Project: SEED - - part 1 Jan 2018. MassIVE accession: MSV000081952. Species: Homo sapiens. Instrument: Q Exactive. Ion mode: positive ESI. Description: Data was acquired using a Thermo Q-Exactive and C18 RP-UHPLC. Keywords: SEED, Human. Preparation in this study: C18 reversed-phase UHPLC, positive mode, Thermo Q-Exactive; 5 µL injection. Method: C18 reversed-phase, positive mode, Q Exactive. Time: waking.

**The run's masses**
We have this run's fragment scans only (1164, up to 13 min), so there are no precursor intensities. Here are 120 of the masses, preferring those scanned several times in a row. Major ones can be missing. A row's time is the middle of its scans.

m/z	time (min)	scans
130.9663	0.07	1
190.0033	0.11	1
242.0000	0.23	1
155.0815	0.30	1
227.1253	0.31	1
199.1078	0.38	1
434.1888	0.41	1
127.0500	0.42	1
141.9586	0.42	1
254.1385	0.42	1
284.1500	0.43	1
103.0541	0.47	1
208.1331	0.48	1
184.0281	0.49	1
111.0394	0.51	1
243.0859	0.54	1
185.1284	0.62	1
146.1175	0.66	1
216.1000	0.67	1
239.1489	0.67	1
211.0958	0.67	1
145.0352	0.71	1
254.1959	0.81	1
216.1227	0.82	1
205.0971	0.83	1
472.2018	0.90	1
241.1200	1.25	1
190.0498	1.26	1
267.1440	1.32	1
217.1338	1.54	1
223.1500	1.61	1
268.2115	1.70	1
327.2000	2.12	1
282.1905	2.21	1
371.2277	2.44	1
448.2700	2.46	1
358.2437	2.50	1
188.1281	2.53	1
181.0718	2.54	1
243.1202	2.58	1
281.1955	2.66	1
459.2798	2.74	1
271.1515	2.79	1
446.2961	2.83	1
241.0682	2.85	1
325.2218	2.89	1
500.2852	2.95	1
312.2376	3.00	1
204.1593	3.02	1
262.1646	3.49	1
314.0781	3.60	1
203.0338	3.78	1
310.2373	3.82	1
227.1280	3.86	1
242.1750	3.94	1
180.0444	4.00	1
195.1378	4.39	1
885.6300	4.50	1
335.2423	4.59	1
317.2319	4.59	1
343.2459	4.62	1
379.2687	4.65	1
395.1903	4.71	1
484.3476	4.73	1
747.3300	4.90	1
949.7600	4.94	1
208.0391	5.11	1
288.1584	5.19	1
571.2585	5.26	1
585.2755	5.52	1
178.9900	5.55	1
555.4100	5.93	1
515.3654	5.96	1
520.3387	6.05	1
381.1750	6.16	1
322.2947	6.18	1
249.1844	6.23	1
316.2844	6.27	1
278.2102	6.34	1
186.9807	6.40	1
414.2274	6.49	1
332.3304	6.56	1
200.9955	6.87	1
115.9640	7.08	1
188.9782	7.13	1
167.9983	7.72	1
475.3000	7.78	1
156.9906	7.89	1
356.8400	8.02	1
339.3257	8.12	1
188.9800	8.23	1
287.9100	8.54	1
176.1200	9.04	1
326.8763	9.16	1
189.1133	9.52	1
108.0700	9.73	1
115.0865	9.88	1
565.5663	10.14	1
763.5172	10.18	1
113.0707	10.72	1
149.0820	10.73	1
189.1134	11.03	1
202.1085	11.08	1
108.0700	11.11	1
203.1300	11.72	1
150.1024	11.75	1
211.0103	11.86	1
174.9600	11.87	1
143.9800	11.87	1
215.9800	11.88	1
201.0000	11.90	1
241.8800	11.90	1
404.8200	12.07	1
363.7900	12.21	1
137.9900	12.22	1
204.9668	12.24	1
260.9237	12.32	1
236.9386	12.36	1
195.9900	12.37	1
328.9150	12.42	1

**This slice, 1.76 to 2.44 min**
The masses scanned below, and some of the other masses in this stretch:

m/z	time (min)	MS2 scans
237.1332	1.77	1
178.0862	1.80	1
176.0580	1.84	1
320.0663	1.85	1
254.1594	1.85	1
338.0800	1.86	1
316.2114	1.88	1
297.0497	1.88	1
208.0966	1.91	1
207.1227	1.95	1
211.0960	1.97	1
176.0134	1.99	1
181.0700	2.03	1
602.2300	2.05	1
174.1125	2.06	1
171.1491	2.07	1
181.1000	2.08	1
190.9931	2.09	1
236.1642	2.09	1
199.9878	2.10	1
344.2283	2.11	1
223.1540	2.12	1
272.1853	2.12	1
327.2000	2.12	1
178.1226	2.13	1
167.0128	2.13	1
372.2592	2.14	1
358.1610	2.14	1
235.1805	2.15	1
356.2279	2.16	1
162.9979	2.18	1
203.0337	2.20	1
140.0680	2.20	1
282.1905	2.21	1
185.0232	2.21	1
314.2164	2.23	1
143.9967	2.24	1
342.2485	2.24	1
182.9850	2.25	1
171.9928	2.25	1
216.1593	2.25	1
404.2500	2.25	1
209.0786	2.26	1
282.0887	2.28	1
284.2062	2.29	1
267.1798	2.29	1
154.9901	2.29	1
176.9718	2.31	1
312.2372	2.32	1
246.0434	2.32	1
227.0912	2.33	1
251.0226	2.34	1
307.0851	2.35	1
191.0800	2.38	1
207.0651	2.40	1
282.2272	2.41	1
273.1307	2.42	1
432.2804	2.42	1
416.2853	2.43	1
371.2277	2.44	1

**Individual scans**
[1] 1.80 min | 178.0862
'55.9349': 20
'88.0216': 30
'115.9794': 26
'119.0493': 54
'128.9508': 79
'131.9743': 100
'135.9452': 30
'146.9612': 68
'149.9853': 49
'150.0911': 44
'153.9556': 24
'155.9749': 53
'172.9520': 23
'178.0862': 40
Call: Best ion formula, uncertain: C10H12NO2+. This spectrum alone may not be enough to confirm it. Much of the strong signal is not assigned to this ion.

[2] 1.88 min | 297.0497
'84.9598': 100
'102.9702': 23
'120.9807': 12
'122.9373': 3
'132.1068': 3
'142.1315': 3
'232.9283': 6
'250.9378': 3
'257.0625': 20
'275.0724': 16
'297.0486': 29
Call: Reads as inorganic or metal-containing ion.

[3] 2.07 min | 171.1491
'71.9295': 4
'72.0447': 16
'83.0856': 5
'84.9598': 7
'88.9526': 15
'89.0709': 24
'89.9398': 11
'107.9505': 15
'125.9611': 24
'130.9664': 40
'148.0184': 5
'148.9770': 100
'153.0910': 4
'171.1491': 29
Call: Best ion formula, uncertain: C9H19N2O+. Much of the strong signal is not assigned to this ion.

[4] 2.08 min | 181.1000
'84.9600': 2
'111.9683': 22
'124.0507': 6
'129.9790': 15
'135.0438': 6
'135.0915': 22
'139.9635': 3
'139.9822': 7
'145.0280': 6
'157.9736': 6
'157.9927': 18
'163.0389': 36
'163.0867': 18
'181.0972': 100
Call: Best ion formula, uncertain: C9H13N2O2+.

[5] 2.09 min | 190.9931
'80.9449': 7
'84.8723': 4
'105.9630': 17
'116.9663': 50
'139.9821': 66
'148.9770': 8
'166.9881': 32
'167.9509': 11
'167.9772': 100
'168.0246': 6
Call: Reads as inorganic or metal-containing ion.

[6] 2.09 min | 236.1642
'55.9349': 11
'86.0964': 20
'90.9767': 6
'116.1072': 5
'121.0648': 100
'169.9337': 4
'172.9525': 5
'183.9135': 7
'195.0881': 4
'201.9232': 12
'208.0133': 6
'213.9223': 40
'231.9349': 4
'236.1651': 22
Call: [M+H]+ of C14H21NO2; a weak lead is N-hexanoyltyramine, CCCCCC(=O)NCCc1ccc(O)cc1 or something close to it. Likely class: Phenols.
Ranked candidates for C14H21NO2 [M+H]+:
  N-hexanoyltyramine, CCCCCC(=O)NCCc1ccc(O)cc1 28%
  N-[2-(4-hydroxyphenyl)ethyl]-3-methylpentanamide, CCC(C)CC(=O)NCCc1ccc(O)cc1 14%
  something else 58%
Peak formulas, by exact mass:
  86.0964: C5H12N+
  116.1072: C6H14NO+
  121.0648: C8H9O+
  236.1651: C14H22NO2+ precursor

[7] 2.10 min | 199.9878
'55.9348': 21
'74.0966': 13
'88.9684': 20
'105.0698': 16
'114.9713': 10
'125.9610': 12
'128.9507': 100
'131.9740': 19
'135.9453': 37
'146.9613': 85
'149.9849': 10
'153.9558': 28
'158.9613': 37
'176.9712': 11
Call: Reads as inorganic or metal-containing ion.

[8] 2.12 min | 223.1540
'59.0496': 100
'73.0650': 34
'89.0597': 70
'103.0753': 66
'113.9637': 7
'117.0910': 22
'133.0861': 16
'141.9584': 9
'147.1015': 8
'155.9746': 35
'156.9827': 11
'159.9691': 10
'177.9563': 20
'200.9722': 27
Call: Ion C10H23O5+, likely [M+H]+ of C10H22O5; structure open. Likely class: Organooxygen compounds.
Peak formulas, by exact mass:
  59.0496: C3H7O+
  73.0650: C4H9O+
  89.0597: C4H9O2+
  103.0753: C5H11O2+
  117.0910: C6H13O2+
  133.0861: C6H13O3+
  147.1015: C7H15O3+

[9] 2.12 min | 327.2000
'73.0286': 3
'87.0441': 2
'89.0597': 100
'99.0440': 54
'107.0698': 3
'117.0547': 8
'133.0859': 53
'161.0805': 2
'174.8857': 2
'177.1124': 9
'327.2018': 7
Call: Likely heptaethylene glycol, OCCOCCOCCOCCOCCOCCOCCO (C14H30O8, [M+H]+). Likely class: Organooxygen compounds.
Ranked candidates for C14H30O8 [M+H]+:
  heptaethylene glycol, OCCOCCOCCOCCOCCOCCOCCO 78%
  something else 22%
Peak formulas, by exact mass:
  89.0597: C4H9O2+ (*CCOCCO)
  99.0440: C5H7O2+
  117.0547: C5H9O3+
  133.0859: C6H13O3+ (*CCOCCOCCO)
  177.1124: C8H17O4+ (*CCOCCOCCOCCO)
  327.2018: C14H31O8+ precursor

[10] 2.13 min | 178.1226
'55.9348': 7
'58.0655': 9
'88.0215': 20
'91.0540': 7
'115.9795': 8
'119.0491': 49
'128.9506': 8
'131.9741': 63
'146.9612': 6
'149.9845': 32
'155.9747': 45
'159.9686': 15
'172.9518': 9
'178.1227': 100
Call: Ion formula C11H16NO+; adduct and structure open. Much of the strong signal is not assigned to this ion.

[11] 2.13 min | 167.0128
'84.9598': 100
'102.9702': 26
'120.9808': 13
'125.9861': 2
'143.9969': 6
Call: Reads as inorganic or metal-containing ion.

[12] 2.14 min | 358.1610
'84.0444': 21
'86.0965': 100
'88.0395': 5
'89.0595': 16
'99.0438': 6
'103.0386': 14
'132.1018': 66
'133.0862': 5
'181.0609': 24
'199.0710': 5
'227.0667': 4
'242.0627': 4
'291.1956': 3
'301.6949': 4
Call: Ion C15H24N3O7+, likely [M+H]+ of C15H23N3O7; structure open.
Ranked candidates for C15H23N3O7 [M+H]+:
  CCC(C)C(NC(=O)C(CC(=O)O)NC(=O)C1CCC(=O)N1)C(=O)O (in silico) 14%
  something else 86%
Peak formulas, by exact mass:
  84.0444: C4H6NO+
  86.0965: C5H12N+
  88.0395: C3H6NO2+
  89.0595: C4H9O2+
  99.0438: C5H7O2+
  103.0386: C4H7O3+
  132.1018: C6H14NO2+
  133.0862: C6H13O3+
  181.0609: C8H9N2O3+
  199.0710: C8H11N2O4+
  227.0667: C9H11N2O5+

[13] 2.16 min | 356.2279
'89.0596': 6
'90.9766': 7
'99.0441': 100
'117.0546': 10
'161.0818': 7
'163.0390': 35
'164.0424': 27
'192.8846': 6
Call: Ion C15H34NO8+, likely [M+NH4]+ of C15H30O8; structure open. This scan alone may not settle the call.
Peak formulas, by exact mass:
  89.0596: C4H9O2+
  99.0441: C5H7O2+
  117.0546: C5H9O3+
  161.0818: C7H13O4+
  163.0390: C9H7O3+

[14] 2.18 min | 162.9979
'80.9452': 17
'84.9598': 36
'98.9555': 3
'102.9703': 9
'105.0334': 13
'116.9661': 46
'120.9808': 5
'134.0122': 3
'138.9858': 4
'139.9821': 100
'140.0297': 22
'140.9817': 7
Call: Reads as inorganic or metal-containing ion. This scan alone may not settle the call.

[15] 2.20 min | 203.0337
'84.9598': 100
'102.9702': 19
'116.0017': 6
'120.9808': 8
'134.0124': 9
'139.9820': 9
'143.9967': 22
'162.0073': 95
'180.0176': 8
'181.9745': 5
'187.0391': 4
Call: Probably not a sample metabolite as such: calcium adduct ion, CaC5H11N2O4+.

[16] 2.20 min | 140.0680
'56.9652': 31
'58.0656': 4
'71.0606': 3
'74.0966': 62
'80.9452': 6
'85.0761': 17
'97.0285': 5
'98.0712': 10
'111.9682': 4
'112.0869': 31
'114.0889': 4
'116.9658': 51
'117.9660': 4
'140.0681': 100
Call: Ion formula C5H11NNaO2+; adduct and structure open. This ion alone may not settle the call. Much of the strong signal is not assigned to this ion.

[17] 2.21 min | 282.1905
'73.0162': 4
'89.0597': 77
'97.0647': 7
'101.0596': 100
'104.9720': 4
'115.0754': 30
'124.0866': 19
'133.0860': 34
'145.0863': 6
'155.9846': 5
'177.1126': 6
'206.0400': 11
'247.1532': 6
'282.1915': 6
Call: [M+NH4]+ of C12H24O6; best candidate, uncertain: 18-Crown-6, C1COCCOCCOCCOCCOCCO1.
Ranked candidates for C12H24O6 [M+NH4]+:
  18-Crown-6, C1COCCOCCOCCOCCOCCO1 59%
  15-methyl-1,4,7,10,13-pentaoxacyclohexadecan-15-ol, CC1(O)COCCOCCOCCOCCOC1 4%
  CC(=O)CCOCCOCCOCCOCCO 3%
  something else 34%
Peak formulas, by exact mass:
  89.0597: C4H9O2+
  97.0647: C6H9O+
  101.0596: C5H9O2+
  115.0754: C6H11O2+
  133.0860: C6H13O3+
  145.0863: C7H13O3+
  177.1126: C8H17O4+
  247.1532: C12H23O5+
  282.1915: C12H28NO6+ precursor

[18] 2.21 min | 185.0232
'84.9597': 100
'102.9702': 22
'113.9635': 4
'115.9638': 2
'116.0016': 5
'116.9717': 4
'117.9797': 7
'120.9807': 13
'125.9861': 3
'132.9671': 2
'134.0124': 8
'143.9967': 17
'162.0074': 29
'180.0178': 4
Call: Probably not a sample metabolite as such: calcium adduct ion, CaC5H9N2O3+.

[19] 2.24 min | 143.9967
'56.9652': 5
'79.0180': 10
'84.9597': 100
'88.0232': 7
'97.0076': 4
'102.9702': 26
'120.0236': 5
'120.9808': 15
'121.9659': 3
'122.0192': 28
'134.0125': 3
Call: Reads as inorganic or metal-containing ion.

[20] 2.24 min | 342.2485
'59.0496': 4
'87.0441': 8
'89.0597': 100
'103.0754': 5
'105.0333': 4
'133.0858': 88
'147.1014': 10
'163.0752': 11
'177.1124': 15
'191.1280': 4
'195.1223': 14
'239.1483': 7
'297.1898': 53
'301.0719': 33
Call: Ion C15H36NO7+, likely [M+NH4]+ of C15H32O7; structure open. This scan alone may not settle the call.
Peak formulas, by exact mass:
  87.0441: C4H7O2+
  89.0597: C4H9O2+
  103.0754: C5H11O2+
  105.0333: C7H5O+
  133.0858: C6H13O3+
  147.1014: C7H15O3+
  163.0752: C10H11O2+
  177.1124: C8H17O4+
  195.1223: C8H19O5+
  239.1483: C10H23O6+
  297.1898: C13H29O7+

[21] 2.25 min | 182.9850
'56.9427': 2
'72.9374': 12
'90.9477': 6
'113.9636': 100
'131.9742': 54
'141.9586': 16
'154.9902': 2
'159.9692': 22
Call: Reads as inorganic or metal-containing ion.

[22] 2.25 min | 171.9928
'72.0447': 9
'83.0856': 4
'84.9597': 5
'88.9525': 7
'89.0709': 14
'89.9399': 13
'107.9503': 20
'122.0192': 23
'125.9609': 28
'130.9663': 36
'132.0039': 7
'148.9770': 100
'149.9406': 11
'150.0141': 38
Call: Reads as inorganic or metal-containing ion.

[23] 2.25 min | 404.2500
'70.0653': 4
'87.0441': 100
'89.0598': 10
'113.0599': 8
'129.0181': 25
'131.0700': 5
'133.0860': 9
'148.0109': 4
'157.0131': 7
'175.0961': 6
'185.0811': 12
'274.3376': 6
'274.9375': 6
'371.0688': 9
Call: Small ions: 157.0131 C6H5O5+, 133.0860 C6H13O3+, 131.0700 C6H11O3+, 129.0181 C5H5O4+, 113.0599 C6H9O2+, 89.0598 C4H9O2+, 87.0441 C4H7O2+. No formula scored well. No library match.

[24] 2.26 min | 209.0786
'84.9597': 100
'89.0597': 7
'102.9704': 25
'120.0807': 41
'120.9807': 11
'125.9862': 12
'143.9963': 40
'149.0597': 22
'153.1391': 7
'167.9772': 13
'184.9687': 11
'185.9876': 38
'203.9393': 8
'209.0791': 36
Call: Small ions: 89.0597 C4H9O2+. No formula scored well. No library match.

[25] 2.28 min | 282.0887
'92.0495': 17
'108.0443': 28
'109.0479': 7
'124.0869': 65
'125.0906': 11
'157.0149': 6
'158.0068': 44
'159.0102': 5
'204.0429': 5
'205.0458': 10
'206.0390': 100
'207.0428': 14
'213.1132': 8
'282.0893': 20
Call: Small ions: 108.0443 C6H6NO+, 92.0495 C6H6N+. No formula scored well. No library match.

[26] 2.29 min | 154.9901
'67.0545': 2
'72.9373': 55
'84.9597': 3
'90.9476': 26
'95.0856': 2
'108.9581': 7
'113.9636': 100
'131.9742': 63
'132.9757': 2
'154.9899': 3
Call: Reads as inorganic or metal-containing ion.

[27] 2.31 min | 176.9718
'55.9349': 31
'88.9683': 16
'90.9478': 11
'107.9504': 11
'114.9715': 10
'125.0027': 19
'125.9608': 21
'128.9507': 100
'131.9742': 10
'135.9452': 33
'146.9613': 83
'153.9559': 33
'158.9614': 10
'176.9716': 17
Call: Reads as inorganic or metal-containing ion.

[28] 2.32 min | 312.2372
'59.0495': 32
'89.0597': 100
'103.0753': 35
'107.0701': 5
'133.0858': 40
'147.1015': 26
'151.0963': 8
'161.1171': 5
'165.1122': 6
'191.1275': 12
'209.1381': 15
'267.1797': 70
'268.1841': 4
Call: Precursor loses C2H7N to 267.1797. Small ions: 165.1122 C7H17O4+, 151.0963 C6H15O4+, 103.0753 C5H11O2+, 89.0597 C4H9O2+, 59.0495 C3H7O+. Often a marker: 89.0597 (polyethylene glycol unit); isomers are possible. No formula scored well. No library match.

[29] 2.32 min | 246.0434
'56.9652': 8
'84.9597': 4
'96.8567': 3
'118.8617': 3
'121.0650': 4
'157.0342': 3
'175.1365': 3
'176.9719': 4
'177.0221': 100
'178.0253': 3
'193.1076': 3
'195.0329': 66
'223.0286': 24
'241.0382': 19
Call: Probably not a sample metabolite as such: calcium adduct ion, CaC11H12NO3+.

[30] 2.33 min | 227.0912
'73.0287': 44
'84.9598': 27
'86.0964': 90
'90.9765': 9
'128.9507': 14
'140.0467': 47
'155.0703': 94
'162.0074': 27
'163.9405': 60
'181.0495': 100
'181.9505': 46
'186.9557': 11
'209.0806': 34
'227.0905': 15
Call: Precursor loses H2O to 209.0806, C2H6O to 181.0495. Small ions: 155.0703 C8H11O3+, 73.0287 C3H5O2+. No formula scored well. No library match.

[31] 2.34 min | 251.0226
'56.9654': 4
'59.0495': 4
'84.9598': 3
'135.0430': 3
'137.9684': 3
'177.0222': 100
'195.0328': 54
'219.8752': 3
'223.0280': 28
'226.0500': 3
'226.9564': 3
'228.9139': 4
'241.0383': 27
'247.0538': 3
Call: Probably not a sample metabolite as such: calcium adduct ion, CaC10H11O5+.

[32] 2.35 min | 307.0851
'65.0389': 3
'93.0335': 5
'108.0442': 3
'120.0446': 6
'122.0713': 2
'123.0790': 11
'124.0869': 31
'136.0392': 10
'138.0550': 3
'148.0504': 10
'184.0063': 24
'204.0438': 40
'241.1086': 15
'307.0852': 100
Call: Likely Cc1cc(C)nc(NS(=O)(=O)c2ccc(NC=O)cc2)n1 (C13H14N4O3S, [M+H]+).
Ranked candidates for C13H14N4O3S [M+H]+:
  Cc1cc(C)nc(NS(=O)(=O)c2ccc(NC=O)cc2)n1 73%
  something else 27%
Peak formulas, by exact mass:
  65.0389: C5H5+
  93.0335: C6H5O+
  108.0442: C6H6NO+
  120.0446: C7H6NO+ (*c1ccc(NC=O)cc1)
  122.0713: C6H8N3+ (*Nc1nc(C)cc(C)n1)
  123.0790: C6H9N3+•
  124.0869: C6H10N3+ (*Nc1nc(C)cc(C)n1)
  136.0392: C7H6NO2+
  138.0550: C7H8NO2+
  148.0504: C7H6N3O+
  184.0063: C7H6NO3S+ (*S(=O)(=O)c1ccc(NC=O)cc1)
  204.0438: C6H10N3O3S+
  241.1086: C13H13N4O+
  307.0852: C13H15N4O3S+ precursor

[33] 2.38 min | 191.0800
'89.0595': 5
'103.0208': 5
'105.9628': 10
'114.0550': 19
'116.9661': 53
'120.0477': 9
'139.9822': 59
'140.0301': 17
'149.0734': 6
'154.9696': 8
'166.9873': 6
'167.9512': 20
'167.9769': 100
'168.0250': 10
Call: Reads as inorganic or metal-containing ion.

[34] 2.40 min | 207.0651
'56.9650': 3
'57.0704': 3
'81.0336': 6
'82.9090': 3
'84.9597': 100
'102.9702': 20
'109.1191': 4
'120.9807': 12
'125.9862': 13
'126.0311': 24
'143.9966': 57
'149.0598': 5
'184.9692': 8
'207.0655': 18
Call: Probably not a sample metabolite as such: calcium adduct ion, CaC5H15N2O4+.

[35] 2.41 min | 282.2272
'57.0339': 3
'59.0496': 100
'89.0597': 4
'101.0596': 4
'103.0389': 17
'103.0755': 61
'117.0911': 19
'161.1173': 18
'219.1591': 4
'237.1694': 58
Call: Best ion formula, uncertain: C13H32NO5+.
Peak formulas, by exact mass:
  59.0496: C3H7O+
  89.0597: C4H9O2+
  101.0596: C5H9O2+
  103.0389: C4H7O3+
  103.0755: C5H11O2+
  117.0911: C6H13O2+
  237.1694: C11H25O5+

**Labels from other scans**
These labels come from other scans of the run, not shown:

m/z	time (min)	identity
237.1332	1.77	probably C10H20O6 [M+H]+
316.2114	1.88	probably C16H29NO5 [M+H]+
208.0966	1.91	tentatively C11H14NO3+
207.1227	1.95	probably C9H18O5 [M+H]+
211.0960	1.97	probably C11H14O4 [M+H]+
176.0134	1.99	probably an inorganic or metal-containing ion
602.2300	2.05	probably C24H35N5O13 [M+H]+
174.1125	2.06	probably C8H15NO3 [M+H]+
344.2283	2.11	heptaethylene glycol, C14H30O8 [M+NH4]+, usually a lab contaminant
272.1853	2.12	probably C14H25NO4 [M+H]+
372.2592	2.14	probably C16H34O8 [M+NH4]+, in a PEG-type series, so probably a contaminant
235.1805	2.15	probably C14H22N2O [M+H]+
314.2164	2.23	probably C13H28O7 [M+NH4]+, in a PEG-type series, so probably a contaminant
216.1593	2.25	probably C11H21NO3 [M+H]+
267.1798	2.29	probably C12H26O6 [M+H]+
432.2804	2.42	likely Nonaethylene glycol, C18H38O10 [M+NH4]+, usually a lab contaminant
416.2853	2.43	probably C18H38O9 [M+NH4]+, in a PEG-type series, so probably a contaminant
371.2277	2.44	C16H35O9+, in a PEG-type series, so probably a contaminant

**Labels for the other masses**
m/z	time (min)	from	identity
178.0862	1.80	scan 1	tentatively C10H12NO2+ (the spectrum may be mixed)
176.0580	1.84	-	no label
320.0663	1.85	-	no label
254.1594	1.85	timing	probably [M+NH4]+ of the molecule that gives 237.1332 (C10H20O6)
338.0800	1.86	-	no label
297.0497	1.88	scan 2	probably an inorganic or metal-containing ion
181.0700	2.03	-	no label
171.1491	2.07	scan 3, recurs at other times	tentatively C9H19N2O+ (the spectrum may be mixed) (perhaps background, or a peak's tail)
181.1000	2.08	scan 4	tentatively C9H13N2O2+
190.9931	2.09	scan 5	probably an inorganic or metal-containing ion
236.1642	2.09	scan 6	tentatively N-hexanoyltyramine or an isomer, C14H21NO2 [M+H]+
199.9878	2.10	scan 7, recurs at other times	probably an inorganic or metal-containing ion (perhaps background, or a peak's tail)
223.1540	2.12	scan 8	probably C10H22O5 [M+H]+
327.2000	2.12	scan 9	likely heptaethylene glycol, C14H30O8 [M+H]+, usually a lab contaminant
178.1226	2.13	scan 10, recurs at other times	probably C11H16NO+ (the spectrum may be mixed) (perhaps background, or a peak's tail)
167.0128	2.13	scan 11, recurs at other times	probably an inorganic or metal-containing ion (perhaps background, or a peak's tail)
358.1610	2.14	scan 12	probably C15H23N3O7 [M+H]+
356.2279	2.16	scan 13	probably C15H30O8 [M+NH4]+
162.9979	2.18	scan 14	probably an inorganic or metal-containing ion
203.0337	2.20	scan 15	probably a calcium adduct ion
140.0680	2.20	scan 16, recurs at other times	probably C5H11NNaO2+ (the spectrum may be mixed) (perhaps background, or a peak's tail)
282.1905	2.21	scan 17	tentatively 18-Crown-6, C12H24O6 [M+NH4]+, usually a lab contaminant
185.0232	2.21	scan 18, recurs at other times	probably a calcium adduct ion (perhaps background, or a peak's tail)
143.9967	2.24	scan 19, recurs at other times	probably an inorganic or metal-containing ion (perhaps background, or a peak's tail)
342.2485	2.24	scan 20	probably C15H32O7 [M+NH4]+
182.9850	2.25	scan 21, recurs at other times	probably an inorganic or metal-containing ion (perhaps background, or a peak's tail)
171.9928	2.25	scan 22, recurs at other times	probably an inorganic or metal-containing ion (perhaps background, or a peak's tail)
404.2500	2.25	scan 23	no label
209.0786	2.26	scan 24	no label
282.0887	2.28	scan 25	no label
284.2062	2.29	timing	probably [M+NH4]+ of the molecule that gives 267.1798 (C12H26O6)
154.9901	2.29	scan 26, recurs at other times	probably an inorganic or metal-containing ion (perhaps background, or a peak's tail)
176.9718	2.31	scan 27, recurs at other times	probably an inorganic or metal-containing ion (perhaps background, or a peak's tail)
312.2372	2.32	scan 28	no label
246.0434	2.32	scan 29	probably a calcium adduct ion
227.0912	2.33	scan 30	no label
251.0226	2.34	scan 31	probably a calcium adduct ion
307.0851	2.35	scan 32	likely Cc1cc(C)nc(NS(=O)(=O)c2ccc(NC=O)cc2)n1, C13H14N4O3S [M+H]+
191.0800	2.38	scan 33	probably an inorganic or metal-containing ion
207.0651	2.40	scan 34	probably a calcium adduct ion
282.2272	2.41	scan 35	tentatively C13H32NO5+
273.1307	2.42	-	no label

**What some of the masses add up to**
- At 1.77 min, 2 masses probably come from one molecule, C10H20O6: 237.1332 [M+H]+ and 254.1594 [M+NH4]+.
- At 2.29 min, 2 masses probably come from one molecule, C12H26O6: 267.1798 [M+H]+ and 284.2062 [M+NH4]+.